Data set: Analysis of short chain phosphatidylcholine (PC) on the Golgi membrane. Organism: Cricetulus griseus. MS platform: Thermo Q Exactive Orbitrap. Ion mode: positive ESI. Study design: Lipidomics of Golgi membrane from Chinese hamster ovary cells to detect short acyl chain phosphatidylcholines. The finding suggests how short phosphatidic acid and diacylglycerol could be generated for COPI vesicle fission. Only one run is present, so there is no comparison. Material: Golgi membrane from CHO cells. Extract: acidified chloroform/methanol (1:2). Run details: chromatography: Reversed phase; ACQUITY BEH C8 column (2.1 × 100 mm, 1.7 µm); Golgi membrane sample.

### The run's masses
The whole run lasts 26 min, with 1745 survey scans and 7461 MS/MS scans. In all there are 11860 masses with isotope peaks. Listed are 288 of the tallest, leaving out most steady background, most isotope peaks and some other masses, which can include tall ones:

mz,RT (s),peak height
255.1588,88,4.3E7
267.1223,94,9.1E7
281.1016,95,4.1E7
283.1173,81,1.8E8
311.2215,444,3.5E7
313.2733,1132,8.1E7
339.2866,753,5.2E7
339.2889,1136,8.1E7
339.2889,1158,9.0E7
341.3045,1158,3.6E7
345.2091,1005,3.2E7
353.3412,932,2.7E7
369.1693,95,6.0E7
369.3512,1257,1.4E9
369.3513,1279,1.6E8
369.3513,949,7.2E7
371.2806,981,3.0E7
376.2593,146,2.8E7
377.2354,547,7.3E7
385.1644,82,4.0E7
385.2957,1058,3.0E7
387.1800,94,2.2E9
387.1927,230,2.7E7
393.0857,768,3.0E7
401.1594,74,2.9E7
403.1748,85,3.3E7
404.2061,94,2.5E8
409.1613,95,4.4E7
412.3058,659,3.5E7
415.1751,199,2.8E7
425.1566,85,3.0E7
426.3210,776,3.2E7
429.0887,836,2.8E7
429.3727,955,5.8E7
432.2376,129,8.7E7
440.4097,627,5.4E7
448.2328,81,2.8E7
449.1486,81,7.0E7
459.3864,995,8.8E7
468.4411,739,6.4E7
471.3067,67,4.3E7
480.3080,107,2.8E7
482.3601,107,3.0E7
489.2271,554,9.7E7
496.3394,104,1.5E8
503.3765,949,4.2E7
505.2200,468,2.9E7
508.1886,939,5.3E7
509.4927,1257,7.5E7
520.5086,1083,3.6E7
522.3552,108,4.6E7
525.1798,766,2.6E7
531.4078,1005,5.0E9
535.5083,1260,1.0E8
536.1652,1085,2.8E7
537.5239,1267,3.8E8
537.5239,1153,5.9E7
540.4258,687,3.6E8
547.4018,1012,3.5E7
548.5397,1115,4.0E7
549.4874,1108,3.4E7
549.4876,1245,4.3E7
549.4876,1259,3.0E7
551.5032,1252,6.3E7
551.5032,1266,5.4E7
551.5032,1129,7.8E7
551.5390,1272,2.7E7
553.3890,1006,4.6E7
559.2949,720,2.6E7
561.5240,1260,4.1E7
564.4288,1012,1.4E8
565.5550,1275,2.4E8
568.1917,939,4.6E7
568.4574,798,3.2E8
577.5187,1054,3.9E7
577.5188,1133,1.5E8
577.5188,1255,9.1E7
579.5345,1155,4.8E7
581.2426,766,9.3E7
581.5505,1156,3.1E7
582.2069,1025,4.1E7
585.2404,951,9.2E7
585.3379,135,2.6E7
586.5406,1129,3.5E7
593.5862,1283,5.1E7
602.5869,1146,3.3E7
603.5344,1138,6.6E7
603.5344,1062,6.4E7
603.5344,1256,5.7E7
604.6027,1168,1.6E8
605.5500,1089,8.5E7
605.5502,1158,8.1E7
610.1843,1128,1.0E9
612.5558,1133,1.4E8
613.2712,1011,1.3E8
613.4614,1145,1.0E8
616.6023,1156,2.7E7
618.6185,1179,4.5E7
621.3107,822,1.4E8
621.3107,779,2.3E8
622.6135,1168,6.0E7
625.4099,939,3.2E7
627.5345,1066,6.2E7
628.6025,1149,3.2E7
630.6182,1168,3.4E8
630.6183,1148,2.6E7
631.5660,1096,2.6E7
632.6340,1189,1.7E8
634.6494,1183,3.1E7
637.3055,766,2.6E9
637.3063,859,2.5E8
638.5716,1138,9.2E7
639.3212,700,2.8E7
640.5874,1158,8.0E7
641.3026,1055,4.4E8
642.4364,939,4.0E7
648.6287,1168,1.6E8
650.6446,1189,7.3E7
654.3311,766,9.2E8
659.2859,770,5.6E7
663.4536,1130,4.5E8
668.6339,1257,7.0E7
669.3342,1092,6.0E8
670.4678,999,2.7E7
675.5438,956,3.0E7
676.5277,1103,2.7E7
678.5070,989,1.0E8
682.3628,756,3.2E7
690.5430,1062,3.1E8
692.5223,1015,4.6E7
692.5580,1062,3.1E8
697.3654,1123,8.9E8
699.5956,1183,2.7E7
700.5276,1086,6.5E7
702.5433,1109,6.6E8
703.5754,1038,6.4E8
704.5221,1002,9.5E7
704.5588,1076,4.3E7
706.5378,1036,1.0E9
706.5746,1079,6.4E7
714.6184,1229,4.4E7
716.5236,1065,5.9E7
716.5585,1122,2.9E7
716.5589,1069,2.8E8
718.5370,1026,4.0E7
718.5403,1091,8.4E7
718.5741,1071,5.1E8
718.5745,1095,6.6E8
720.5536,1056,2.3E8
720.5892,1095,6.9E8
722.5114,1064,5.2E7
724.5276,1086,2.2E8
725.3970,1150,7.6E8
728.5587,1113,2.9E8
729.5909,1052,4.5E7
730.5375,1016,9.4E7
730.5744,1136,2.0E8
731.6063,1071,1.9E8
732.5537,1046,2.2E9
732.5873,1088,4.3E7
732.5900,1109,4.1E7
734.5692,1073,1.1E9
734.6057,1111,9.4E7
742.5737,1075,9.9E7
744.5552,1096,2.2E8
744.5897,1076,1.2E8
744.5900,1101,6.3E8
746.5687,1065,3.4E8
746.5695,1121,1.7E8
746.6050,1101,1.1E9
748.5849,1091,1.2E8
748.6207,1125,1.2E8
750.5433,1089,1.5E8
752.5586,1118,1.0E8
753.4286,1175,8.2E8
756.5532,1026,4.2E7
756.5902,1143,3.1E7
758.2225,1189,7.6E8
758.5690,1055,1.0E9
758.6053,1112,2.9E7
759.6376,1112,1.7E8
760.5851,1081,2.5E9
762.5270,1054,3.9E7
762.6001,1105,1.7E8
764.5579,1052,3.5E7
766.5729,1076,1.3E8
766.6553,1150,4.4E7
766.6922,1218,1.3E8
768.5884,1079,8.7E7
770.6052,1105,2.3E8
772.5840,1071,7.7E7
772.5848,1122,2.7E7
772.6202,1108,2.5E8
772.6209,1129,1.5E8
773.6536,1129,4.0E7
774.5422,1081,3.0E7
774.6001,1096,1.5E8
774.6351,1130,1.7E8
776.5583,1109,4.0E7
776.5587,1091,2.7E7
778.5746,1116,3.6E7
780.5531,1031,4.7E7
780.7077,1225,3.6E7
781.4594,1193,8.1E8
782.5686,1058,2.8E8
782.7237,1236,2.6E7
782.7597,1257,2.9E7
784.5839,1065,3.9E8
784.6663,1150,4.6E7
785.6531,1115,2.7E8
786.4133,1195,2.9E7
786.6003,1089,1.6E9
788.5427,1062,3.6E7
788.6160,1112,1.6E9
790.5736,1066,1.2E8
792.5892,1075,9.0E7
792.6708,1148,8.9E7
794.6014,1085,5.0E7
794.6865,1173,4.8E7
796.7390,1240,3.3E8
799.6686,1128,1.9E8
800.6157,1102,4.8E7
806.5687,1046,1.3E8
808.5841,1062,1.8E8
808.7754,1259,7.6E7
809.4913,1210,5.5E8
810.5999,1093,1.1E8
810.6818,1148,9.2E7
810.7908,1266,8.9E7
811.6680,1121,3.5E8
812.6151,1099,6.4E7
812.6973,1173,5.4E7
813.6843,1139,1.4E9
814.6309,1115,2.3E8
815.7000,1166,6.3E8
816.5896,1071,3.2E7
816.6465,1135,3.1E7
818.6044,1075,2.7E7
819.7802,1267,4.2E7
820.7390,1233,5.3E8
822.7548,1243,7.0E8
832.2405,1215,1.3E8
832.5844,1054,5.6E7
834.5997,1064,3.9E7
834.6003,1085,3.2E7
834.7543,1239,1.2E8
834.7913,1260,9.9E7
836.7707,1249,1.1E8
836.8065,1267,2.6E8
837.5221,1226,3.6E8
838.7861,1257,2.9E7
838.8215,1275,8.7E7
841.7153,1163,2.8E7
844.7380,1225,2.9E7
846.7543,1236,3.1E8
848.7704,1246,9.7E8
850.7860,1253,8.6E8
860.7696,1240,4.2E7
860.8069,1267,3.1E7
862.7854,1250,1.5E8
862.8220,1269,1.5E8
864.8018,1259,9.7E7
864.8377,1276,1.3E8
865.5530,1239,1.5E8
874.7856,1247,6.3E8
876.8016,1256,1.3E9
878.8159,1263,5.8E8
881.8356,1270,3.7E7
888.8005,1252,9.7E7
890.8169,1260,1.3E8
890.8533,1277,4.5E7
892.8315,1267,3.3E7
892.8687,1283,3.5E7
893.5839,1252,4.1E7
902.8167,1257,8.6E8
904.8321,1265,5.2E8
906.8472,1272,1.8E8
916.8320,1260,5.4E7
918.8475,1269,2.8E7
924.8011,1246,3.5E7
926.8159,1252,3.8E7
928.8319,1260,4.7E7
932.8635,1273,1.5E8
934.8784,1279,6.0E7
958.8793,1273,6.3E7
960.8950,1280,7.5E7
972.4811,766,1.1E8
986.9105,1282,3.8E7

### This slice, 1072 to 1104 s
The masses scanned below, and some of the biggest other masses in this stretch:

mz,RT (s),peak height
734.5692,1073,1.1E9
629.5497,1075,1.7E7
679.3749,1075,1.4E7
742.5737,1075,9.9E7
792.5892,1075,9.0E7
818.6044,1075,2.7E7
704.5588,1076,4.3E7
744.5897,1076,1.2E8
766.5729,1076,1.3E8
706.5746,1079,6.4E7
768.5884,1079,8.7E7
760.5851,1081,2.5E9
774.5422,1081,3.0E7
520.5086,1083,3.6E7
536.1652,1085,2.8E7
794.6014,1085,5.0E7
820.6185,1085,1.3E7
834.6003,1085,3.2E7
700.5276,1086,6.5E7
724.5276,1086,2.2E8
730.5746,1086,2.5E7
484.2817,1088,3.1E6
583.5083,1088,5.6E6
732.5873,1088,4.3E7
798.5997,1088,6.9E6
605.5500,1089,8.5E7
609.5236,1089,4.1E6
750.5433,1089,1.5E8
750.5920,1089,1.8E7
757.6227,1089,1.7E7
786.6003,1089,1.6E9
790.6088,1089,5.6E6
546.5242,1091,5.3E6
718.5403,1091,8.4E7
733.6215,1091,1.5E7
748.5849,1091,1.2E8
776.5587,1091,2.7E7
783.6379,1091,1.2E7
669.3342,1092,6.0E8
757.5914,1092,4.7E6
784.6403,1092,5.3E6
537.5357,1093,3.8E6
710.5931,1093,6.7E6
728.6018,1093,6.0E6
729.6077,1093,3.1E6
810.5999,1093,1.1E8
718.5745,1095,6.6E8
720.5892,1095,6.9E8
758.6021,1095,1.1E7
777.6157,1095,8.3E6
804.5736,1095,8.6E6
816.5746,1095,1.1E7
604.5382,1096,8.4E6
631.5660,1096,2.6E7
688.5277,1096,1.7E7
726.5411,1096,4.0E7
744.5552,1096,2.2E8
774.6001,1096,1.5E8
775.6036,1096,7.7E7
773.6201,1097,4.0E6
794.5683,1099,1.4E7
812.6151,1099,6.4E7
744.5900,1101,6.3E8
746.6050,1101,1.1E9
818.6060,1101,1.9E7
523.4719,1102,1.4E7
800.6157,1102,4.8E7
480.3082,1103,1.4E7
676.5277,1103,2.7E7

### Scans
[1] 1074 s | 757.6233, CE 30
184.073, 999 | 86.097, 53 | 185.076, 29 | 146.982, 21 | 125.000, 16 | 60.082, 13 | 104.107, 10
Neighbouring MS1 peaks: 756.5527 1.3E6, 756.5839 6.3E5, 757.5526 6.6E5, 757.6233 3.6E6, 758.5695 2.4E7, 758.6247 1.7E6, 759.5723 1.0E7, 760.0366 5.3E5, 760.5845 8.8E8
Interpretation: Fragment formulas: 184.073 C5H15NO4P+, 86.097 C5H12N+. Likely formula C43H85N2O6P ([M+H]+, ion C43H86N2O6P+). Estimated probability 0.89. Likely class: Sphingolipids.

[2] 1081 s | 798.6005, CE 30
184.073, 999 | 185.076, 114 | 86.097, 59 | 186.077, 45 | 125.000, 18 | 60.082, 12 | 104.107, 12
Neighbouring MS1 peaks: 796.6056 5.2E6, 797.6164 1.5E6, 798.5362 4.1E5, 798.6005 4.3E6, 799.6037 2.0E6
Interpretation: Assigned ions: 184.073 C5H15NO4P+, 86.097 C5H12N+. Tentative composition C45H85NO8P+. Estimated probability 0.89. Likely class: Glycerophospholipids.

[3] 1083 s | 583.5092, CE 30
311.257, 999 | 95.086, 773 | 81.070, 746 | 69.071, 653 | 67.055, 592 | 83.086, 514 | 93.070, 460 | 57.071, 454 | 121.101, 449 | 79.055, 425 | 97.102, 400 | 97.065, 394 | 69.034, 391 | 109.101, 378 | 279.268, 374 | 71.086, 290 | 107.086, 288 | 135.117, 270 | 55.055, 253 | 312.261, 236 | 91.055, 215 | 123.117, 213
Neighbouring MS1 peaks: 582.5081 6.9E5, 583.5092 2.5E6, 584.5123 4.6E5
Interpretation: Small ions: 95.086 C7H11+, 83.086 C6H11+, 81.070 C6H9+, 69.071 C5H9+, 67.055 C5H7+.

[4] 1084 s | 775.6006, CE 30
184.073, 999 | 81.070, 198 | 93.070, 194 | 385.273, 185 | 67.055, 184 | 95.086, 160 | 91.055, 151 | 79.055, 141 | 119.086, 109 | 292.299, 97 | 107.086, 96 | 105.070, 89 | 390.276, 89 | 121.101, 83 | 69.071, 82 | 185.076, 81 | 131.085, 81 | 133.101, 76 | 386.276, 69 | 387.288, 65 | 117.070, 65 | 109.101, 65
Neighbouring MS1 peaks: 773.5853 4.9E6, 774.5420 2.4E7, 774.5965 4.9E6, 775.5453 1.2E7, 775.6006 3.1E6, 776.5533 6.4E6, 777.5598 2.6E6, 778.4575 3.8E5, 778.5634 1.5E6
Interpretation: Small ions: 95.086 C7H11+, 93.070 C7H9+, 91.055 C7H7+, 81.070 C6H9+, 67.055 C5H7+. The spectrum may be mixed.

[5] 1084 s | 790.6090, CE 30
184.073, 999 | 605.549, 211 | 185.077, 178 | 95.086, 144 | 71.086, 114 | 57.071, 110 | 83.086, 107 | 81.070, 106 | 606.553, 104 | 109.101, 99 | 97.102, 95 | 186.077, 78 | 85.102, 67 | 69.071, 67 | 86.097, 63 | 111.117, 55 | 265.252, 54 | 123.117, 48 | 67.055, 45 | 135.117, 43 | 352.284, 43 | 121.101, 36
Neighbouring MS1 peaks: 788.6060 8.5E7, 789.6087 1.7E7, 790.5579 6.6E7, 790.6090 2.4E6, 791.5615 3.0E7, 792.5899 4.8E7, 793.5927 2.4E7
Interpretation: Small ions: 109.101 C8H13+, 95.086 C7H11+, 83.086 C6H11+, 81.070 C6H9+, 71.086 C5H11+. The spectrum may be mixed.

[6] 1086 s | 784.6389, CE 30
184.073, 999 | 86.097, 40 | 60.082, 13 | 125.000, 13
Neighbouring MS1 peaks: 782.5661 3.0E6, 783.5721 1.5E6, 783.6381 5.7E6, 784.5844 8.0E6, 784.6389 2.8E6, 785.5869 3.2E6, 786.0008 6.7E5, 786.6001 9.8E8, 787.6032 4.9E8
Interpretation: Probably SM 40:3;O2, C45H87N2O6P, as [M+H]+. The selected precursor is its M+1 isotope peak. Estimated probability 0.86. The spectrum may be mixed.

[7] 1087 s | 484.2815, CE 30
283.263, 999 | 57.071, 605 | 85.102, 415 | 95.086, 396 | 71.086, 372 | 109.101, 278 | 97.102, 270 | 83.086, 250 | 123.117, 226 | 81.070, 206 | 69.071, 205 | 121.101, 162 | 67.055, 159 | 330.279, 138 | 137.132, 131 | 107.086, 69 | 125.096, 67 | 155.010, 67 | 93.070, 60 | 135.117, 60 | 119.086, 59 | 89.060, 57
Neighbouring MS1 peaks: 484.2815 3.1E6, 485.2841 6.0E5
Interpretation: Small ions: 109.101 C8H13+, 97.102 C7H13+, 95.086 C7H11+, 85.102 C6H13+, 71.086 C5H11+.

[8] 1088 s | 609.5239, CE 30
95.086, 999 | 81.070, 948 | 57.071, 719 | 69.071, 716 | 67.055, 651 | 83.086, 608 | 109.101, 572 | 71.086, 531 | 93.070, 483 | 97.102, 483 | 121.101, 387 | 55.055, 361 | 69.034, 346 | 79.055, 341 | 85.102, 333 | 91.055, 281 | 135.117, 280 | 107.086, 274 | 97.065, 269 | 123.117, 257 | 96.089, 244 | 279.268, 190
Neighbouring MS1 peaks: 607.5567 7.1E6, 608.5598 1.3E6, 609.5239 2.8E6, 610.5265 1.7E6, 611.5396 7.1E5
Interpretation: Small ions: 95.086 C7H11+, 83.086 C6H11+, 81.070 C6H9+, 69.071 C5H9+, 67.055 C5H7+.

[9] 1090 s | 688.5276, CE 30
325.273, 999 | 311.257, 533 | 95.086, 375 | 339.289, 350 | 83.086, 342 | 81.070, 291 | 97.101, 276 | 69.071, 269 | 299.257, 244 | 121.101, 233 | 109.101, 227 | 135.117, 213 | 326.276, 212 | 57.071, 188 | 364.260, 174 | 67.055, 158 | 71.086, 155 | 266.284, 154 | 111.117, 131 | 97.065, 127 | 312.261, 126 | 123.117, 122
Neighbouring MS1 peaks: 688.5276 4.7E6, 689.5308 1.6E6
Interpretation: Ion formula C38H75NO7P+; adduct and structure open. Estimated probability 1.00. Likely class: Glycerophospholipids.

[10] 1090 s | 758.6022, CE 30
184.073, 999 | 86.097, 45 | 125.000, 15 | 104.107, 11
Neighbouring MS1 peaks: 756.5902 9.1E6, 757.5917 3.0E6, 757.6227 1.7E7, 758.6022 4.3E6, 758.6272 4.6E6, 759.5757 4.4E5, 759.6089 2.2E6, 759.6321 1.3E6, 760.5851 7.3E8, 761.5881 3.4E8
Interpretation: Peaks explained: 184.073 C5H15NO4P+, 86.097 C5H12N+. Likely formula C43H84NO7P ([M+H]+, ion C43H85NO7P+). Estimated probability 0.87. Likely class: Glycerophospholipids. The spectrum may be mixed.

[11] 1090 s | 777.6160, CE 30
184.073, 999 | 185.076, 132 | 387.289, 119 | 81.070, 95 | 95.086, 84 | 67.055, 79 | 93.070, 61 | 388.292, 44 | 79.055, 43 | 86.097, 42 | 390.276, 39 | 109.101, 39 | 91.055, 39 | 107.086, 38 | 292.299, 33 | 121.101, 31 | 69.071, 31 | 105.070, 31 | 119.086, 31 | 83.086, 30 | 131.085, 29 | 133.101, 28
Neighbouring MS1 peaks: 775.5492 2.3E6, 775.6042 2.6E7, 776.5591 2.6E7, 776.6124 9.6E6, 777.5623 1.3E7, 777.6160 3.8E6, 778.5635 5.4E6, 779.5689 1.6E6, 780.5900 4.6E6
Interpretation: Small ions: 95.086 C7H11+, 93.070 C7H9+, 81.070 C6H9+, 67.055 C5H7+. The spectrum may be mixed.

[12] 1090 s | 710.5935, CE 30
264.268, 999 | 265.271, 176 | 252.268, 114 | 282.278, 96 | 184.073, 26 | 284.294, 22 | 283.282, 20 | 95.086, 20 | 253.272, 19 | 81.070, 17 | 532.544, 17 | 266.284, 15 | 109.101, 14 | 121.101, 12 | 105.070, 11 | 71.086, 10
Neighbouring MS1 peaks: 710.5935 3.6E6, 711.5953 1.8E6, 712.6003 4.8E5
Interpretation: Ion formula C42H80NO7+; adduct and structure open.

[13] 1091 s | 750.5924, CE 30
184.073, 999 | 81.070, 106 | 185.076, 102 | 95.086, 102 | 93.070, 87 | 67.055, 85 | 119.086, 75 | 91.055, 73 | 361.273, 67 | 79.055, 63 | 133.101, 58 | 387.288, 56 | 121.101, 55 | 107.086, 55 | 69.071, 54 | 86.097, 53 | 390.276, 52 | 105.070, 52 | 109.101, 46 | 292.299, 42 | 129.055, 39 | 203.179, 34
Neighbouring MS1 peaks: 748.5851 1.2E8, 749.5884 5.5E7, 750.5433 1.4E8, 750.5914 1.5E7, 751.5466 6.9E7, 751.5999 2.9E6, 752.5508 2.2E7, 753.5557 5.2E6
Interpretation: Small ions: 119.086 C9H11+, 95.086 C7H11+, 93.070 C7H9+, 81.070 C6H9+, 67.055 C5H7+. The spectrum may be mixed.

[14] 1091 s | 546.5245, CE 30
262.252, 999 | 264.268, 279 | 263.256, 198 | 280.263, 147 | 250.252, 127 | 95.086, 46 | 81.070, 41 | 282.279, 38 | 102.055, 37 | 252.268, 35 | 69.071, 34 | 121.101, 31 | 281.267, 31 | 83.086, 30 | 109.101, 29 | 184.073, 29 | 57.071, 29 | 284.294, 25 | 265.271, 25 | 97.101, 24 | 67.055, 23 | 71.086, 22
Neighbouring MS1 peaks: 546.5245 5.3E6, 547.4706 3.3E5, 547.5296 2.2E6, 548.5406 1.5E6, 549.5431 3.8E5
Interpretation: Assigned product ions: 95.086 C7H11+, 81.070 C6H9+. Ion formula C36H68NO2+; adduct and structure open.

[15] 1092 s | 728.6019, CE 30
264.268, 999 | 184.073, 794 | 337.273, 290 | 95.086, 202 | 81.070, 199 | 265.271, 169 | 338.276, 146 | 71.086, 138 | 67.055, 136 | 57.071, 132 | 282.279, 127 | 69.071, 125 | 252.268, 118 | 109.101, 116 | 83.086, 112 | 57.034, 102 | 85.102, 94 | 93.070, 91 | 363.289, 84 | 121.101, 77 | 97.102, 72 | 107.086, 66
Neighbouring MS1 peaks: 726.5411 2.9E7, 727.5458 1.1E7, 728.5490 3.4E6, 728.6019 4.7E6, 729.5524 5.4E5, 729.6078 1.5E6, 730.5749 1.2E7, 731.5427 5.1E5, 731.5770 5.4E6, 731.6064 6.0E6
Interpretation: Fragments: 95.086 C7H11+, 81.070 C6H9+. hexosylceramide; HexCer 18:1;O2/18:0; C42H81NO8; [M+H]+. Double-bond positions are not determined.

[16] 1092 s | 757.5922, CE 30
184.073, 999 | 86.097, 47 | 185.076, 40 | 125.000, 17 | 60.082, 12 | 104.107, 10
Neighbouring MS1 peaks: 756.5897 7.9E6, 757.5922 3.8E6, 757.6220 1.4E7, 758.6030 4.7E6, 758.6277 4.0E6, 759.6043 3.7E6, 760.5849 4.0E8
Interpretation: Tentative composition C43H83NO7P+. The spectrum may be mixed.

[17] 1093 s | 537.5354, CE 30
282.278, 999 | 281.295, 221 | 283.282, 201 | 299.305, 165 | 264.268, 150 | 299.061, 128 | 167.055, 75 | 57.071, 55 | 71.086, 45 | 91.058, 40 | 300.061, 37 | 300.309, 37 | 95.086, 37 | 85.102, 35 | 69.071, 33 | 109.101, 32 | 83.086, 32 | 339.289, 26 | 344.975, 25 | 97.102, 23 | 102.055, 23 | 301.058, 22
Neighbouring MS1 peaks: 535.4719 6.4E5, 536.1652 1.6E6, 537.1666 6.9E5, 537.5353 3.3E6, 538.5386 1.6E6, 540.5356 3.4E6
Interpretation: Ion formula C34H69N2O2+; adduct and structure open.

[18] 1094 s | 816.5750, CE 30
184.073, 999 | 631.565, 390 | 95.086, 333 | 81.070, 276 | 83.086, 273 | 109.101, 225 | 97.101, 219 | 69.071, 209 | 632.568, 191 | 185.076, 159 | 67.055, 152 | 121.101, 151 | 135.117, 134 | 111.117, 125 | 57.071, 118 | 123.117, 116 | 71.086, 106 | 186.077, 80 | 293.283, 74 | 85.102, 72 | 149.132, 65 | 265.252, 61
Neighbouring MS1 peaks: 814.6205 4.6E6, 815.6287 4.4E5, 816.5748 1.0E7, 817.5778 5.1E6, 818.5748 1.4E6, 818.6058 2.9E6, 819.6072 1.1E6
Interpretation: Assigned product ions: 631.565 C41H75O4+, 95.086 C7H11+. Fragments are those of a phosphatidylserine. Mass fits PS 38:2, C44H82NO10P, as [M+H]+. Only the total of carbons and double bonds is known.

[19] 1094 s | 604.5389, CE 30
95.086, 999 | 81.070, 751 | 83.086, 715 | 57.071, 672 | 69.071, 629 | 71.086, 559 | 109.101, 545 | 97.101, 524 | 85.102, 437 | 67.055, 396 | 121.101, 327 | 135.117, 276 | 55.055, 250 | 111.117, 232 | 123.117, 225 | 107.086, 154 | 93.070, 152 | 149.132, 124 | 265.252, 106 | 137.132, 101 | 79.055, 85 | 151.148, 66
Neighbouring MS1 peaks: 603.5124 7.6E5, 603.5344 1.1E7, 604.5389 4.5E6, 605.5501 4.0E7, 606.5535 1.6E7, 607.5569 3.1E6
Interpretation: Small ions: 95.086 C7H11+, 83.086 C6H11+, 81.070 C6H9+, 71.086 C5H11+, 69.071 C5H9+.

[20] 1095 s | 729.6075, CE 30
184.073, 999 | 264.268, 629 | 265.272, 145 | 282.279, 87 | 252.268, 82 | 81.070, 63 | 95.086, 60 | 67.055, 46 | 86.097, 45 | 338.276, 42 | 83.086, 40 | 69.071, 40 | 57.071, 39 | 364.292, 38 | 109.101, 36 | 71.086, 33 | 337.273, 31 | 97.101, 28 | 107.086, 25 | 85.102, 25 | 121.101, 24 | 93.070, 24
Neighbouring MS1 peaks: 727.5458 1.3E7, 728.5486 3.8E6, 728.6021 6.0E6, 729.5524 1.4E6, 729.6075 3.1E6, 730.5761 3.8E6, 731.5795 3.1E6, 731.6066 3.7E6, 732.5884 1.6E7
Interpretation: Small ions: 95.086 C7H11+, 81.070 C6H9+.

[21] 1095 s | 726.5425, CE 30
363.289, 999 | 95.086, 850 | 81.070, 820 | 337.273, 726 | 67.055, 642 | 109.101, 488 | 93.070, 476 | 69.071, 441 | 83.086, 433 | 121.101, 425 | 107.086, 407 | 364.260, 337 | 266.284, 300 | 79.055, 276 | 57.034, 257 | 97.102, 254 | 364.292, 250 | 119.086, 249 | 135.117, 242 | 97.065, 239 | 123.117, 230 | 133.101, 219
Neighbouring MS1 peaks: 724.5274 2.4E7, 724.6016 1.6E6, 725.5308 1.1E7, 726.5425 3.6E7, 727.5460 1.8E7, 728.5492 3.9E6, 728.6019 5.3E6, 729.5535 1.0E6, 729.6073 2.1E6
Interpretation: Ion formula C41H77NO7P+; adduct and structure open. Estimated probability 1.00. Likely class: Glycerophospholipids.

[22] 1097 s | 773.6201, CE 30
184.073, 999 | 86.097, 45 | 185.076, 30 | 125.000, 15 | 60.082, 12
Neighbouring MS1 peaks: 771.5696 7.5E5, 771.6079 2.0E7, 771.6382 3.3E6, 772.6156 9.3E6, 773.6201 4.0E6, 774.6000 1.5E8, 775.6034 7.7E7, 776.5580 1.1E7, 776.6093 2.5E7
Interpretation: Probably SM 38:2;O3, C43H85N2O7P, as [M+H]+. Estimated probability 0.87.

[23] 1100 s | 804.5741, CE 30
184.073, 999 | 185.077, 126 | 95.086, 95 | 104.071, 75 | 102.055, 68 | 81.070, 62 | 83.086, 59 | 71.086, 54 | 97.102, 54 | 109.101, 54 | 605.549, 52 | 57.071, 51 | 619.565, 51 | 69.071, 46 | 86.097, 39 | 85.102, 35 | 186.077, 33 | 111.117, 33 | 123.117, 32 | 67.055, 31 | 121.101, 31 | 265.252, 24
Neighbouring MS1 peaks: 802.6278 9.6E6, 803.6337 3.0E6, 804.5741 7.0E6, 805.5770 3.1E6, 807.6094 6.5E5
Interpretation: Probably PS 37:1, C43H82NO10P, as [M+H]+. Estimated probability 0.75.

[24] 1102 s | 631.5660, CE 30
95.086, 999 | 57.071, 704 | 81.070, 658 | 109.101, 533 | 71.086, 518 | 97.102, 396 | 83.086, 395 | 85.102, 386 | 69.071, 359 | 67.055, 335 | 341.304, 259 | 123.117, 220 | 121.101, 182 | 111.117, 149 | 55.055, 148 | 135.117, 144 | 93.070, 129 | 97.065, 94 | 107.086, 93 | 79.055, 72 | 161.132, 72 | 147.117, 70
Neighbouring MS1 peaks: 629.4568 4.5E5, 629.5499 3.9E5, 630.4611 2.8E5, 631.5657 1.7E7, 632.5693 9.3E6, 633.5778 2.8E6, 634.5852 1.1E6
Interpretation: Likely formula C41H76O5 ([M+H-H2O]+, ion C41H75O4+). Estimated probability 0.88. Likely class: Glycerolipids. This scan alone may not settle the call.

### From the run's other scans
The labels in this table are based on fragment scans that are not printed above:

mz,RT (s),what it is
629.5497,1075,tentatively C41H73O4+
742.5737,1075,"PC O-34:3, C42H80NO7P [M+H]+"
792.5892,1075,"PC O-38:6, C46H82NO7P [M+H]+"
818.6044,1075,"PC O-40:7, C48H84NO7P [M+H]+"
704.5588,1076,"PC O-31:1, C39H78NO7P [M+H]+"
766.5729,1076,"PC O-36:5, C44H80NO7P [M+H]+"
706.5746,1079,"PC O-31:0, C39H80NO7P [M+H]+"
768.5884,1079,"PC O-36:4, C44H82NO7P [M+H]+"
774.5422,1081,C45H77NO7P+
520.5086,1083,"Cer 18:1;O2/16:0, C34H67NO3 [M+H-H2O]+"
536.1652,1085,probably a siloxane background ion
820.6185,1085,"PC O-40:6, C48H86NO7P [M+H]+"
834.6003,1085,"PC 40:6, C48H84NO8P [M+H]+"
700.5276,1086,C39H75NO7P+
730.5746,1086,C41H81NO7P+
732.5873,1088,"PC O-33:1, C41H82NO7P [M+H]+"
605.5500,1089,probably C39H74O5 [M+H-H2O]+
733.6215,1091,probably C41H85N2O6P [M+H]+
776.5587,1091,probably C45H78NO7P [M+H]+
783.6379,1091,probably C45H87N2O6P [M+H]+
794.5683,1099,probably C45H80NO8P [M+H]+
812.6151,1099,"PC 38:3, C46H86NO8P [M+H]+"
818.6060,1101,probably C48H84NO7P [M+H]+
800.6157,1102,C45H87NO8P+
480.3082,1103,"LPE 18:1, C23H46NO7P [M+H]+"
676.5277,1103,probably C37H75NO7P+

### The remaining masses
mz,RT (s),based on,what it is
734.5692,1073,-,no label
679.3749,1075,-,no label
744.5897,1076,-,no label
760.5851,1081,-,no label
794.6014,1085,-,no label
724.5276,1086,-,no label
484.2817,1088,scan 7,no label
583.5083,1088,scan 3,no label
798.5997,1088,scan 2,tentatively C45H85NO8P+
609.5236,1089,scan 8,no label
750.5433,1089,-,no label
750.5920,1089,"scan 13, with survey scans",probably an isotope peak of 748.5849
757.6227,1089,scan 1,probably C43H85N2O6P [M+H]+
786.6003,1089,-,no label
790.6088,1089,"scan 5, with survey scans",probably an isotope peak of 786.6003
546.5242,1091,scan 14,probably C36H68NO2+
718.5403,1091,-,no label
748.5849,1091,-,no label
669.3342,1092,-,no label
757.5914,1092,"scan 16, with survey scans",probably an isotope peak of 756.5897
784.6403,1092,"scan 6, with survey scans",probably an isotope peak of 783.6379
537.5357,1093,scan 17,probably C34H69N2O2+
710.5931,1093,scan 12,probably C42H80NO7+
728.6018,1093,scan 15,"HexCer 18:1;O2/18:0, C42H81NO8 [M+H]+"
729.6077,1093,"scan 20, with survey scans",probably an isotope peak of 728.6018
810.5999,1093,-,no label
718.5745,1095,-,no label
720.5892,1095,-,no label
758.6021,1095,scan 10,probably C43H84NO7P [M+H]+ (the spectrum may be mixed)
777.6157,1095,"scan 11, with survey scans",probably an isotope peak of 774.6001
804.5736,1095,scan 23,"likely PS 37:1, C43H82NO10P [M+H]+"
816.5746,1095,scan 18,"PS 38:2, C44H82NO10P [M+H]+"
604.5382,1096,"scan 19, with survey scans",probably an isotope peak of 603.5347
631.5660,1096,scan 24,probably C41H76O5 [M+H-H2O]+
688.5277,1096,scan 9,C38H75NO7P+
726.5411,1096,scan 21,C41H77NO7P+
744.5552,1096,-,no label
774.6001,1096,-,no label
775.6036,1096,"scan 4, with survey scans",probably an isotope peak of 774.6001
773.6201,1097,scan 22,"likely SM 38:2;O3, C43H85N2O7P [M+H]+"
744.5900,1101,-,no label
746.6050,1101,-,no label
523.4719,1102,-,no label